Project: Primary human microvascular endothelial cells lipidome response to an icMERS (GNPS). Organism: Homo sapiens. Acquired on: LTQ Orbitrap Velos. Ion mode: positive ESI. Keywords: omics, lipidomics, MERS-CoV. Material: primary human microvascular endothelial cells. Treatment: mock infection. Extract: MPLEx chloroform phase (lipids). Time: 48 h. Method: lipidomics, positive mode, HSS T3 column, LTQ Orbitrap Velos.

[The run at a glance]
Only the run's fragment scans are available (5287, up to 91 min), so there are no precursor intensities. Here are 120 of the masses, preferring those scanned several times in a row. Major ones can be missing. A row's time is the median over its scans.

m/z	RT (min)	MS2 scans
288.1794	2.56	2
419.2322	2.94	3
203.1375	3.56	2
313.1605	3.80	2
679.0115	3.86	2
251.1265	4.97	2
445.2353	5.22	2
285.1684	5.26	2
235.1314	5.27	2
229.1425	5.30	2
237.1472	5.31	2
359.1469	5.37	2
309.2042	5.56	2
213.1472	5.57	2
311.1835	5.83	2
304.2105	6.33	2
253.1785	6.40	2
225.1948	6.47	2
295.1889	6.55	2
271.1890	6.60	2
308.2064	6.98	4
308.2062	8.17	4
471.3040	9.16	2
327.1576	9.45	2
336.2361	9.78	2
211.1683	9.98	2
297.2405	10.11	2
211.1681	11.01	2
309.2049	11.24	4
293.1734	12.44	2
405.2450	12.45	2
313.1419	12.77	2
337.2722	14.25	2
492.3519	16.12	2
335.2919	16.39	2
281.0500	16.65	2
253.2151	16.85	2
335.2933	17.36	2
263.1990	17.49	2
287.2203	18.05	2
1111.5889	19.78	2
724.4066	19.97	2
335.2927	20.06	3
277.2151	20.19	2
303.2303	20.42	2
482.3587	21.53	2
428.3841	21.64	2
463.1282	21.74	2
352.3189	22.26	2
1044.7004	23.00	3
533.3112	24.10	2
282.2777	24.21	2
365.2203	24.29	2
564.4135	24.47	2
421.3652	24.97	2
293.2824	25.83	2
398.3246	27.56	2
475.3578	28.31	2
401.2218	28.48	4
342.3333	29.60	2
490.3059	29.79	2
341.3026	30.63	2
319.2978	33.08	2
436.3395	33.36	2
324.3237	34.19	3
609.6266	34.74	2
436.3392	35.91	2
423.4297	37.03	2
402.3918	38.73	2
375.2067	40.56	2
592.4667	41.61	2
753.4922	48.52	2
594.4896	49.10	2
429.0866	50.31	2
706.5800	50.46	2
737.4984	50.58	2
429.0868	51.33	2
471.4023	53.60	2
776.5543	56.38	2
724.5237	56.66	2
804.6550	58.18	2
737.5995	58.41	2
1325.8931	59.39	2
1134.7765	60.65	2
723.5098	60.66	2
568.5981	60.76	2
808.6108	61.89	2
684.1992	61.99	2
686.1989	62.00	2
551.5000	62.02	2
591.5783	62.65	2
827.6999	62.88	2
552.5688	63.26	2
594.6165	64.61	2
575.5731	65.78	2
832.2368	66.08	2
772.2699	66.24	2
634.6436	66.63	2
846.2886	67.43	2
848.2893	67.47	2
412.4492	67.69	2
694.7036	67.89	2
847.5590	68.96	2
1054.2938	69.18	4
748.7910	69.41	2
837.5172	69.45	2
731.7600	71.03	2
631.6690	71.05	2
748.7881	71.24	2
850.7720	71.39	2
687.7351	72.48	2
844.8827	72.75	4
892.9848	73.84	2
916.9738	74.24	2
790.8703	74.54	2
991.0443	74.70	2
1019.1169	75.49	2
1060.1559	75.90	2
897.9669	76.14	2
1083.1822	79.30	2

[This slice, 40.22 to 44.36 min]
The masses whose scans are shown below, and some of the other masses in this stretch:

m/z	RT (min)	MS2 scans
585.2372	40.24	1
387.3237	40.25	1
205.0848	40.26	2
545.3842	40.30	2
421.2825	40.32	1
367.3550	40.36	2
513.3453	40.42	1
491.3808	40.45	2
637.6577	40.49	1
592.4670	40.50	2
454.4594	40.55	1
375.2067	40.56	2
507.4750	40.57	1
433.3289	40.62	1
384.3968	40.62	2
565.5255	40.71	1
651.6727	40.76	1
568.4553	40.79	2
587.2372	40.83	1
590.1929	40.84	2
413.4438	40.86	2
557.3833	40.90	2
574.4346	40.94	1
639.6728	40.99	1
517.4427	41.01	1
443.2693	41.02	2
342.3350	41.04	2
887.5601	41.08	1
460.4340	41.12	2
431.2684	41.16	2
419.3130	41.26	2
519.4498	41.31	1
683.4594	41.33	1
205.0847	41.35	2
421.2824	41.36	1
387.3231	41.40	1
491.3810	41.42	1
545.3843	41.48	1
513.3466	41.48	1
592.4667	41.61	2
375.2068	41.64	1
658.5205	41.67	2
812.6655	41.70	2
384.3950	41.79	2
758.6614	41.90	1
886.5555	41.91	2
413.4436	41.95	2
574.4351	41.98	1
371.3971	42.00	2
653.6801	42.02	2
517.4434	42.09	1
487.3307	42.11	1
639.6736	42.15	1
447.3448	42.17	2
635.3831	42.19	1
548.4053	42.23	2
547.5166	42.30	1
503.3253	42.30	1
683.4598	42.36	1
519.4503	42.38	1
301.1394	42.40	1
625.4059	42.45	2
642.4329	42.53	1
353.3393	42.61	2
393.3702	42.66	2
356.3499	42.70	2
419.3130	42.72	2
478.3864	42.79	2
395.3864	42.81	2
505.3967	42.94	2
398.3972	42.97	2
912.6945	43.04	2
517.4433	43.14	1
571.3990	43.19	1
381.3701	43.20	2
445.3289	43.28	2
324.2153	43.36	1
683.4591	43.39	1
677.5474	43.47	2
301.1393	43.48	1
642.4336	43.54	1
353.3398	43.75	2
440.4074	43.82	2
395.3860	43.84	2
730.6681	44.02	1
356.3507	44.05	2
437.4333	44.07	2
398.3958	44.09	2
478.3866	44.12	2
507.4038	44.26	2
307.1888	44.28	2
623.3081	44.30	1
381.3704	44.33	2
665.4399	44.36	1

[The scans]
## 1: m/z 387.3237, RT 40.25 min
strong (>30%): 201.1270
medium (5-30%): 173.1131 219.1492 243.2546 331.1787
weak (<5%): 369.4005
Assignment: Ranked ion formulas (unconfirmed): C26H43O2+ 0.57. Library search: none.

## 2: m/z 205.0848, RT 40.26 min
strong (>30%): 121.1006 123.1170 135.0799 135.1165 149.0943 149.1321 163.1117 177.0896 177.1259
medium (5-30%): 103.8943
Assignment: Tentative composition C12H13O3+. The call may need more than this one scan.

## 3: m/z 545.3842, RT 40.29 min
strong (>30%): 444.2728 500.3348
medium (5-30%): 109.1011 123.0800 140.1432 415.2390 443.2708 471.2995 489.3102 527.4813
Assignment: Small ions: 140.1432 C9H18N+, 123.0800 C8H11O+, 109.1011 C8H13+. No confident formula. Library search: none.

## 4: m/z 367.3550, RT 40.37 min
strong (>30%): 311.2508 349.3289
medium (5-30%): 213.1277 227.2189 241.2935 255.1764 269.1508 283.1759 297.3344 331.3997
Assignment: Ion formula C24H47O2+; adduct and structure open. A better scan would help confirm this. Some main peaks are unassigned, so the spectrum may be mixed.

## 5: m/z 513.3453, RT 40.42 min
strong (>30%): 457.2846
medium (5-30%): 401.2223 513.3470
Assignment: Tentative composition C32H50O3P+. Confidence 0.72.
Peak formulas, by exact mass: 401.2223 C24H34O3P+; 457.2846 C28H42O3P+ loss of C4H8; 513.3470 C32H50O3P+ precursor
Candidates for C32H49O3P [M+H]+, with the chance of each: CC(C)COp1oc2c(C(C)(C)C)cc(C(C)(C)C)cc2c2cc(C(C)(C)C)cc(C(C)(C)C)c2o1: 12%; CCCCOp1oc2c(C(C)(C)C)cc(C(C)(C)C)cc2c2cc(C(C)(C)C)cc(C(C)(C)C)c2o1 (in silico): 8%; CC(C)COp1oc2c(CC(C)C)cc(CC(C)C)cc2c2cc(CC(C)C)cc(CC(C)C)c2o1: 4%; none of these: 76%

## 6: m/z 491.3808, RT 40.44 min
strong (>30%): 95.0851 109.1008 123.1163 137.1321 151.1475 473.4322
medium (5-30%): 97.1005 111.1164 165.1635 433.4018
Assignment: Small ions: 165.1635 C12H21+, 151.1475 C11H19+, 137.1321 C10H17+, 123.1163 C9H15+, 111.1164 C8H15+, 109.1008 C8H13+, 97.1005 C7H13+, 95.0851 C7H11+. No confident formula. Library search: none.

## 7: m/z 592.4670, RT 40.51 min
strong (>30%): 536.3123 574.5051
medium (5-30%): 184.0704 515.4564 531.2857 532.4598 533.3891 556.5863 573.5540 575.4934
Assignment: Ion formula C32H67NO6P+; adduct and structure open. A better scan would help confirm this.

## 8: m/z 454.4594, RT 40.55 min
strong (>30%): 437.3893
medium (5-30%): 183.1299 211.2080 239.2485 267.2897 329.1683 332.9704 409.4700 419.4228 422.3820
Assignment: Tentative composition C29H60NO2+.

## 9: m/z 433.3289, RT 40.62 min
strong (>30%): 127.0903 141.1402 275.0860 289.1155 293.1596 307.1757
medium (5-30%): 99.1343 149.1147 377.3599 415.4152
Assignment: Tentative composition C27H45O4+. A better scan would help confirm this. Some main peaks are unassigned, so the spectrum may be mixed.

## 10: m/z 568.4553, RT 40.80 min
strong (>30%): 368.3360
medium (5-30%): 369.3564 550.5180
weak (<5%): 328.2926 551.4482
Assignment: Tentative composition C33H62NO6+. A better scan would help confirm this.

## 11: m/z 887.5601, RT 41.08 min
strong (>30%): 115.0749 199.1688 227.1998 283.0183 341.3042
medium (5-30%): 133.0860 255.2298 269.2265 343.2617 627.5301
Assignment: Tentatively the lipid PI 38:4 (C47H83O13P, [M+H]+). A better scan would help confirm this. Confidence 0.69.
Peak formulas, by exact mass: 115.0749 C6H11O2+; 199.1688 C12H23O2+; 227.1998 C14H27O2+; 255.2298 C16H31O2+; 269.2265 C20H29+; 341.3042 C21H41O3+; 343.2617 C23H35O2+; 627.5301 C41H71O4+

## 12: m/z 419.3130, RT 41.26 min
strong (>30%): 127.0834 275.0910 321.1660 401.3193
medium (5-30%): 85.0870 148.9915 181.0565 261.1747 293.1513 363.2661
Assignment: Ion formula C26H43O4+; adduct and structure open. A better scan would help confirm this. Some main peaks are unassigned, so the spectrum may be mixed.

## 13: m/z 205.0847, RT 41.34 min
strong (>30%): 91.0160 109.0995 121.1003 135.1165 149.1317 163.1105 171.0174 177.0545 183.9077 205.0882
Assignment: Tentative composition C12H13O3+.

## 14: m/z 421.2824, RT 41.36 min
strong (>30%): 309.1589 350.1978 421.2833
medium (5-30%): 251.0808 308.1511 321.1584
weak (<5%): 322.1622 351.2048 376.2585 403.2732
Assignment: Likely formula C27H36N2O2 ([M+H]+, ion C27H37N2O2+). Confidence 1.00.
Peak formulas, by exact mass: 251.0808 C15H11N2O2+; 308.1511 C19H20N2O2+•; 309.1589 C19H21N2O2+; 321.1584 C20H21N2O2+; 350.1978 C22H26N2O2+•; 351.2048 C22H27N2O2+ loss of C5H10; 403.2732 C27H35N2O+ loss of H2O; 421.2833 C27H37N2O2+ precursor
Candidates for C27H36N2O2 [M+H]+, with the chance of each: CCCCCCCCNc1ccc(NCCCCC)c2c1C(=O)c1ccccc1C2=O (in silico): 14%; 1-(2-ethylhexylamino)-4-(pentylamino)anthracene-9,10-dione, CCCCCNc1ccc(NCC(CC)CCCC)c2c1C(=O)c1ccccc1C2=O: 6%; CCCCC(CC)CNc1ccc(NCCC(C)C)c2c1C(=O)c1ccccc1C2=O: 4%; none of these: 76%

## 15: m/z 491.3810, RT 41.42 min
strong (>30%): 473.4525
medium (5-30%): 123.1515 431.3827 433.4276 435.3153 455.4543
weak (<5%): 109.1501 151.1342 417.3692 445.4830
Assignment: Tentative composition C29H51N2O4+. A better scan would help confirm this. Some main peaks are unassigned, so the spectrum may be mixed.

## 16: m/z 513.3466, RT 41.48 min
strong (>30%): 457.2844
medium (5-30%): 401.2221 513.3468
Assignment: Tentative composition C32H50O3P+. Confidence 0.72.
Peak formulas, by exact mass: 401.2221 C24H34O3P+; 457.2844 C28H42O3P+ loss of C4H8; 513.3468 C32H50O3P+ precursor
Candidates for C32H49O3P [M+H]+, with the chance of each: CC(C)COp1oc2c(C(C)(C)C)cc(C(C)(C)C)cc2c2cc(C(C)(C)C)cc(C(C)(C)C)c2o1: 12%; CCCCOp1oc2c(C(C)(C)C)cc(C(C)(C)C)cc2c2cc(C(C)(C)C)cc(C(C)(C)C)c2o1 (in silico): 8%; CC(C)COp1oc2c(CC(C)C)cc(CC(C)C)cc2c2cc(CC(C)C)cc(CC(C)C)c2o1: 4%; none of these: 76%

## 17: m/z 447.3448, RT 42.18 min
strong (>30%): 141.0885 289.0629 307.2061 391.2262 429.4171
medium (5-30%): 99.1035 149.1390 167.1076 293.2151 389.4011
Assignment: Tentative composition C28H47O4+. Some main peaks are unassigned, so the spectrum may be mixed.

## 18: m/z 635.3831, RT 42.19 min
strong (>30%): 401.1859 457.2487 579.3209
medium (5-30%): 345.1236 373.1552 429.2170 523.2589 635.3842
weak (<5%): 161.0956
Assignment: Neutral losses: C4H8 to 579.3209. Ranked ion formulas (unconfirmed): C39H56O5P+ 0.47; C29H55N4O11+ 0.08. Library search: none.

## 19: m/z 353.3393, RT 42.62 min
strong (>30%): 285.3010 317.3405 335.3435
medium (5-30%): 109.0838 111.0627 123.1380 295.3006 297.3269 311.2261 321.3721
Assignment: Ion formula C23H45O2+; adduct and structure open. A better scan would help confirm this.

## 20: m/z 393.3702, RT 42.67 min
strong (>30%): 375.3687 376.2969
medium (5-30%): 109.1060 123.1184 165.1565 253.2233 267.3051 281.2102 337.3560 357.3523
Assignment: Tentative composition C26H49O2+. A better scan would help confirm this. Some main peaks are unassigned, so the spectrum may be mixed.

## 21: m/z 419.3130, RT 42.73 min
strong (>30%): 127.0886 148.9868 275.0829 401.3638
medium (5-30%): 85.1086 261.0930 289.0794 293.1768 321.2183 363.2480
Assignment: Ion formula C26H43O4+; adduct and structure open. A better scan would help confirm this.

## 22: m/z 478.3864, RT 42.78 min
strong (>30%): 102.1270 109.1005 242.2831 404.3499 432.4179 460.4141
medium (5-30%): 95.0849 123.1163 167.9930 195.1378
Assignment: Tentative composition C29H52NO4+. Confidence 0.51.
Peak formulas, by exact mass: 95.0849 C7H11+; 102.1270 C6H16N+; 109.1005 C8H13+; 123.1163 C9H15+; 195.1378 C12H19O2+; 242.2831 C16H36N+; 404.3499 C26H46NO2+ loss of C3H6O2

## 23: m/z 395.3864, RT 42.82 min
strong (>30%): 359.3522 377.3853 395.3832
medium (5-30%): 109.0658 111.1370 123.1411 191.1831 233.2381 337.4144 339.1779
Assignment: Ion formula C26H51O2+; adduct and structure open. A better scan would help confirm this. Some main peaks are unassigned, so the spectrum may be mixed.

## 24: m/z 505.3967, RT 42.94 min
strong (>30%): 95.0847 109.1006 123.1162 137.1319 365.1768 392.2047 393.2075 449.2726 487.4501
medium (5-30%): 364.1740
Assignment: Small ions: 137.1319 C10H17+, 123.1162 C9H15+, 109.1006 C8H13+, 95.0847 C7H11+. No confident formula. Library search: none.

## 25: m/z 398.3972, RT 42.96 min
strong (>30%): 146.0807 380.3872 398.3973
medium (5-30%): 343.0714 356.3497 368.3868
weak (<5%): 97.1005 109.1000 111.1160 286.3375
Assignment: Tentative composition C25H52NO2+. Confidence 0.57.
Peak formulas, by exact mass: 97.1005 C7H13+; 111.1160 C8H15+; 356.3497 C22H46NO2+ loss of C3H6; 368.3868 C24H50NO+ loss of CH2O; 380.3872 C25H50NO+ loss of H2O; 398.3973 C25H52NO2+ precursor

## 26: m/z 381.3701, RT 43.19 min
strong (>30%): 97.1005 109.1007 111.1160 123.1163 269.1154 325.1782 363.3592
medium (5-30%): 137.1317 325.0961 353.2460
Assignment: Neutral losses: H2O to 363.3592. Small ions: 137.1317 C10H17+, 123.1163 C9H15+, 111.1160 C8H15+, 109.1007 C8H13+, 97.1005 C7H13+. No confident formula. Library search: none.

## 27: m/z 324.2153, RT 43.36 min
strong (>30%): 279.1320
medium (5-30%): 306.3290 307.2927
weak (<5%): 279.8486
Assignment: Tentative composition C18H30NO4+. Some main peaks are unassigned, so the spectrum may be mixed.

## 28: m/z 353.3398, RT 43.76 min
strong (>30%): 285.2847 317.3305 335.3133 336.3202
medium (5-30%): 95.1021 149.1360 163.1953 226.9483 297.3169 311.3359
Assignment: Ion formula C23H45O2+; adduct and structure open. A better scan would help confirm this.

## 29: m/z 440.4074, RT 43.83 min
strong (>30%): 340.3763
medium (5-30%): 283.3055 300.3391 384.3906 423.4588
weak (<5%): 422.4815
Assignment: Ion formula C27H54NO3+; adduct and structure open. A better scan would help confirm this.

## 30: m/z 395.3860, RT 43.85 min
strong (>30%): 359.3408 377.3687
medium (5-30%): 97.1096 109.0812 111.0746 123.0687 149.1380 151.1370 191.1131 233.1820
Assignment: Tentative composition C26H51O2+. Some main peaks are unassigned, so the spectrum may be mixed.

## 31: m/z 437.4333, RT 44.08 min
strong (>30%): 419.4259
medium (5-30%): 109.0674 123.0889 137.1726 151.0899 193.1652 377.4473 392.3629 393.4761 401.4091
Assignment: Ion formula C29H57O2+; adduct and structure open. A better scan would help confirm this.

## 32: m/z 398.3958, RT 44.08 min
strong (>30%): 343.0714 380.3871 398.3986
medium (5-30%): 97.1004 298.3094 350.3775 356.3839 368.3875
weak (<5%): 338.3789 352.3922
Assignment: Neutral losses: H2O to 380.3871. Small ions: 97.1004 C7H13+. No confident formula. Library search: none.

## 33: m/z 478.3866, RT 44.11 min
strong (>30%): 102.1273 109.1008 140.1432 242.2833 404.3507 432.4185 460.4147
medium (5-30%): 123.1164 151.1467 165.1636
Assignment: Tentative composition C29H52NO4+. Confidence 0.51.
Peak formulas, by exact mass: 102.1273 C6H16N+; 109.1008 C8H13+; 123.1164 C9H15+; 140.1432 C9H18N+; 151.1467 C11H19+; 165.1636 C12H21+; 242.2833 C16H36N+; 404.3507 C26H46NO2+ loss of C3H6O2

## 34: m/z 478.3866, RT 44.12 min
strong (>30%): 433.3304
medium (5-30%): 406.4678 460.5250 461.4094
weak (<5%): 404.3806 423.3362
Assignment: Ion formula C29H52NO4+; adduct and structure open. A better scan would help confirm this. Confidence 0.96.
Peak formulas, by exact mass: 433.3304 C27H45O4+ loss of C2H7N

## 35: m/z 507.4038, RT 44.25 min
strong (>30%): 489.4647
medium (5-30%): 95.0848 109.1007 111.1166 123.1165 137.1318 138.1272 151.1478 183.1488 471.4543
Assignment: Small ions: 151.1478 C11H19+, 138.1272 C9H16N+, 137.1318 C10H17+, 123.1165 C9H15+, 111.1166 C8H15+, 109.1007 C8H13+, 95.0848 C7H11+. No confident formula. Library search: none.

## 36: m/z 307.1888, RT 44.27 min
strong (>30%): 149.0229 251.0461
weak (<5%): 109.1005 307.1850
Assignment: Likely formula C18H26O4 ([M+H]+, ion C18H27O4+). Confidence 0.98.
Peak formulas, by exact mass: 109.1005 C8H13+; 149.0229 C8H5O3+

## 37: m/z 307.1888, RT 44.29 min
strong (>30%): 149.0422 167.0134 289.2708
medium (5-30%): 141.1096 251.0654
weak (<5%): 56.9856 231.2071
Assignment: Ion formula C18H27O4+; adduct and structure open. A better scan would help confirm this. Some main peaks are unassigned, so the spectrum may be mixed.

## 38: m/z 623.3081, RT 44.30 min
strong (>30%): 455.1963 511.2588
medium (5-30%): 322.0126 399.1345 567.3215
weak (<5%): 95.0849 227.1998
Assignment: Ranked ion formulas (unconfirmed): C38H43N2O6+ 0.09. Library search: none.

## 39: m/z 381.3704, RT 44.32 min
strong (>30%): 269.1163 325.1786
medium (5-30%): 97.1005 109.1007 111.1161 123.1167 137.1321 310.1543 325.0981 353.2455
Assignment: Small ions: 137.1321 C10H17+, 123.1167 C9H15+, 111.1161 C8H15+, 109.1007 C8H13+, 97.1005 C7H13+. No confident formula. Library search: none.

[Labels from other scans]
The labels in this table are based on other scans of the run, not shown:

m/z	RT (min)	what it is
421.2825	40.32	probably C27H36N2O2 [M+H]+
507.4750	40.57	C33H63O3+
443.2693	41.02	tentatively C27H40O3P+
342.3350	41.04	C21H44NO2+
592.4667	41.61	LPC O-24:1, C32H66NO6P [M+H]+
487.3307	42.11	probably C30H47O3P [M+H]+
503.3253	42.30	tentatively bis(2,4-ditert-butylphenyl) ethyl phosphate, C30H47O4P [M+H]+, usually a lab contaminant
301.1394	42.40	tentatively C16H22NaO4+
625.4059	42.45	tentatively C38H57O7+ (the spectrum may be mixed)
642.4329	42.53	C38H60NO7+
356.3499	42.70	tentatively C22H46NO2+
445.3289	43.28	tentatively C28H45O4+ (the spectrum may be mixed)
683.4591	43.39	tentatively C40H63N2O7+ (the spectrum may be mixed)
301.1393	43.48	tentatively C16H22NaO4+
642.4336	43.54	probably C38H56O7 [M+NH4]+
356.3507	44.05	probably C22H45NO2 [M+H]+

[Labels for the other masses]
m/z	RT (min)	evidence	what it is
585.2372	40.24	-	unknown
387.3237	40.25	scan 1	unknown
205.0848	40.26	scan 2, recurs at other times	tentatively C12H13O3+ (perhaps background, or a peak's tail)
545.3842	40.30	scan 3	unknown
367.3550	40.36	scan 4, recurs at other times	probably C24H47O2+ (the spectrum may be mixed) (perhaps background, or a peak's tail)
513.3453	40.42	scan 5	tentatively C32H50O3P+
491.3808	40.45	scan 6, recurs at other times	unknown (perhaps background, or a peak's tail)
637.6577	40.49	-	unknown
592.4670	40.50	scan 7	probably C32H67NO6P+
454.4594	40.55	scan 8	tentatively C29H60NO2+
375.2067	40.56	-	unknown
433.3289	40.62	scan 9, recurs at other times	tentatively C27H45O4+ (the spectrum may be mixed) (perhaps background, or a peak's tail)
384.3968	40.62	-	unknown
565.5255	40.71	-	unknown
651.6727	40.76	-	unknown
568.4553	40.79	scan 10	tentatively C33H62NO6+
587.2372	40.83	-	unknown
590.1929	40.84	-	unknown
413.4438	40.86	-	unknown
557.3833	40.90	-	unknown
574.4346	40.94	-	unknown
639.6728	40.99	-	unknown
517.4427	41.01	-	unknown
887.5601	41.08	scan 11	tentatively PI 38:4, C47H83O13P [M+H]+
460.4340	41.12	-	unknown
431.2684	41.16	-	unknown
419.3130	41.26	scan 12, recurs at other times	probably C26H43O4+ (the spectrum may be mixed) (perhaps background, or a peak's tail)
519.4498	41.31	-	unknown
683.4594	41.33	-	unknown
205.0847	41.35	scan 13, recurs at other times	tentatively C12H13O3+ (perhaps background, or a peak's tail)
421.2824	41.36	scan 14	probably C27H36N2O2 [M+H]+
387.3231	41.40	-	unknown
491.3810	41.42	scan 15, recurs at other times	tentatively C29H51N2O4+ (the spectrum may be mixed) (perhaps background, or a peak's tail)
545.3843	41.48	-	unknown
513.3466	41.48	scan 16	tentatively C32H50O3P+
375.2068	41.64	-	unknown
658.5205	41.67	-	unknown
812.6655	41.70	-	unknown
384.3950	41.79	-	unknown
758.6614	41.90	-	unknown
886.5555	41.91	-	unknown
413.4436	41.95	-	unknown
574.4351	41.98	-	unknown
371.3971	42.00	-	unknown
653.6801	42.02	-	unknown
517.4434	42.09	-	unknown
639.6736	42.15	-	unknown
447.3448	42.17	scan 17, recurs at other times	tentatively C28H47O4+ (the spectrum may be mixed) (perhaps background, or a peak's tail)
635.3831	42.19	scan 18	unknown
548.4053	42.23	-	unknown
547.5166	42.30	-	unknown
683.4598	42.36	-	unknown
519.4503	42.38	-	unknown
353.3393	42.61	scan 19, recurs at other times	probably C23H45O2+ (perhaps background, or a peak's tail)
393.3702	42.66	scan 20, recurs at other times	tentatively C26H49O2+ (the spectrum may be mixed) (perhaps background, or a peak's tail)
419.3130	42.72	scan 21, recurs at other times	probably C26H43O4+ (perhaps background, or a peak's tail)
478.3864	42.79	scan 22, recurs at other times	tentatively C29H52NO4+ (perhaps background, or a peak's tail)
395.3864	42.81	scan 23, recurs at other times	probably C26H51O2+ (the spectrum may be mixed) (perhaps background, or a peak's tail)
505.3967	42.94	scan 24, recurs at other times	unknown (perhaps background, or a peak's tail)
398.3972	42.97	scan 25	tentatively C25H52NO2+
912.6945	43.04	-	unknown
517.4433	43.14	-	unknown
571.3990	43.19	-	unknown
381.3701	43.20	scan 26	unknown
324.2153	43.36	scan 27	tentatively C18H30NO4+ (the spectrum may be mixed)
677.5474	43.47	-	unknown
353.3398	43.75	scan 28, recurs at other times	probably C23H45O2+ (perhaps background, or a peak's tail)
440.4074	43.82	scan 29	probably C27H54NO3+
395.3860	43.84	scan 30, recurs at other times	tentatively C26H51O2+ (the spectrum may be mixed) (perhaps background, or a peak's tail)
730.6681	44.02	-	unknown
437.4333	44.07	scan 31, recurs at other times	probably C29H57O2+ (perhaps background, or a peak's tail)
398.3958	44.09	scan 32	unknown
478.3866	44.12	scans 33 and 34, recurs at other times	tentatively C29H52NO4+ (perhaps background, or a peak's tail)
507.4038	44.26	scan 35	unknown
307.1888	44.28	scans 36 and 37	probably C18H26O4 [M+H]+
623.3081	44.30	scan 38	unknown
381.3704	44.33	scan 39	unknown
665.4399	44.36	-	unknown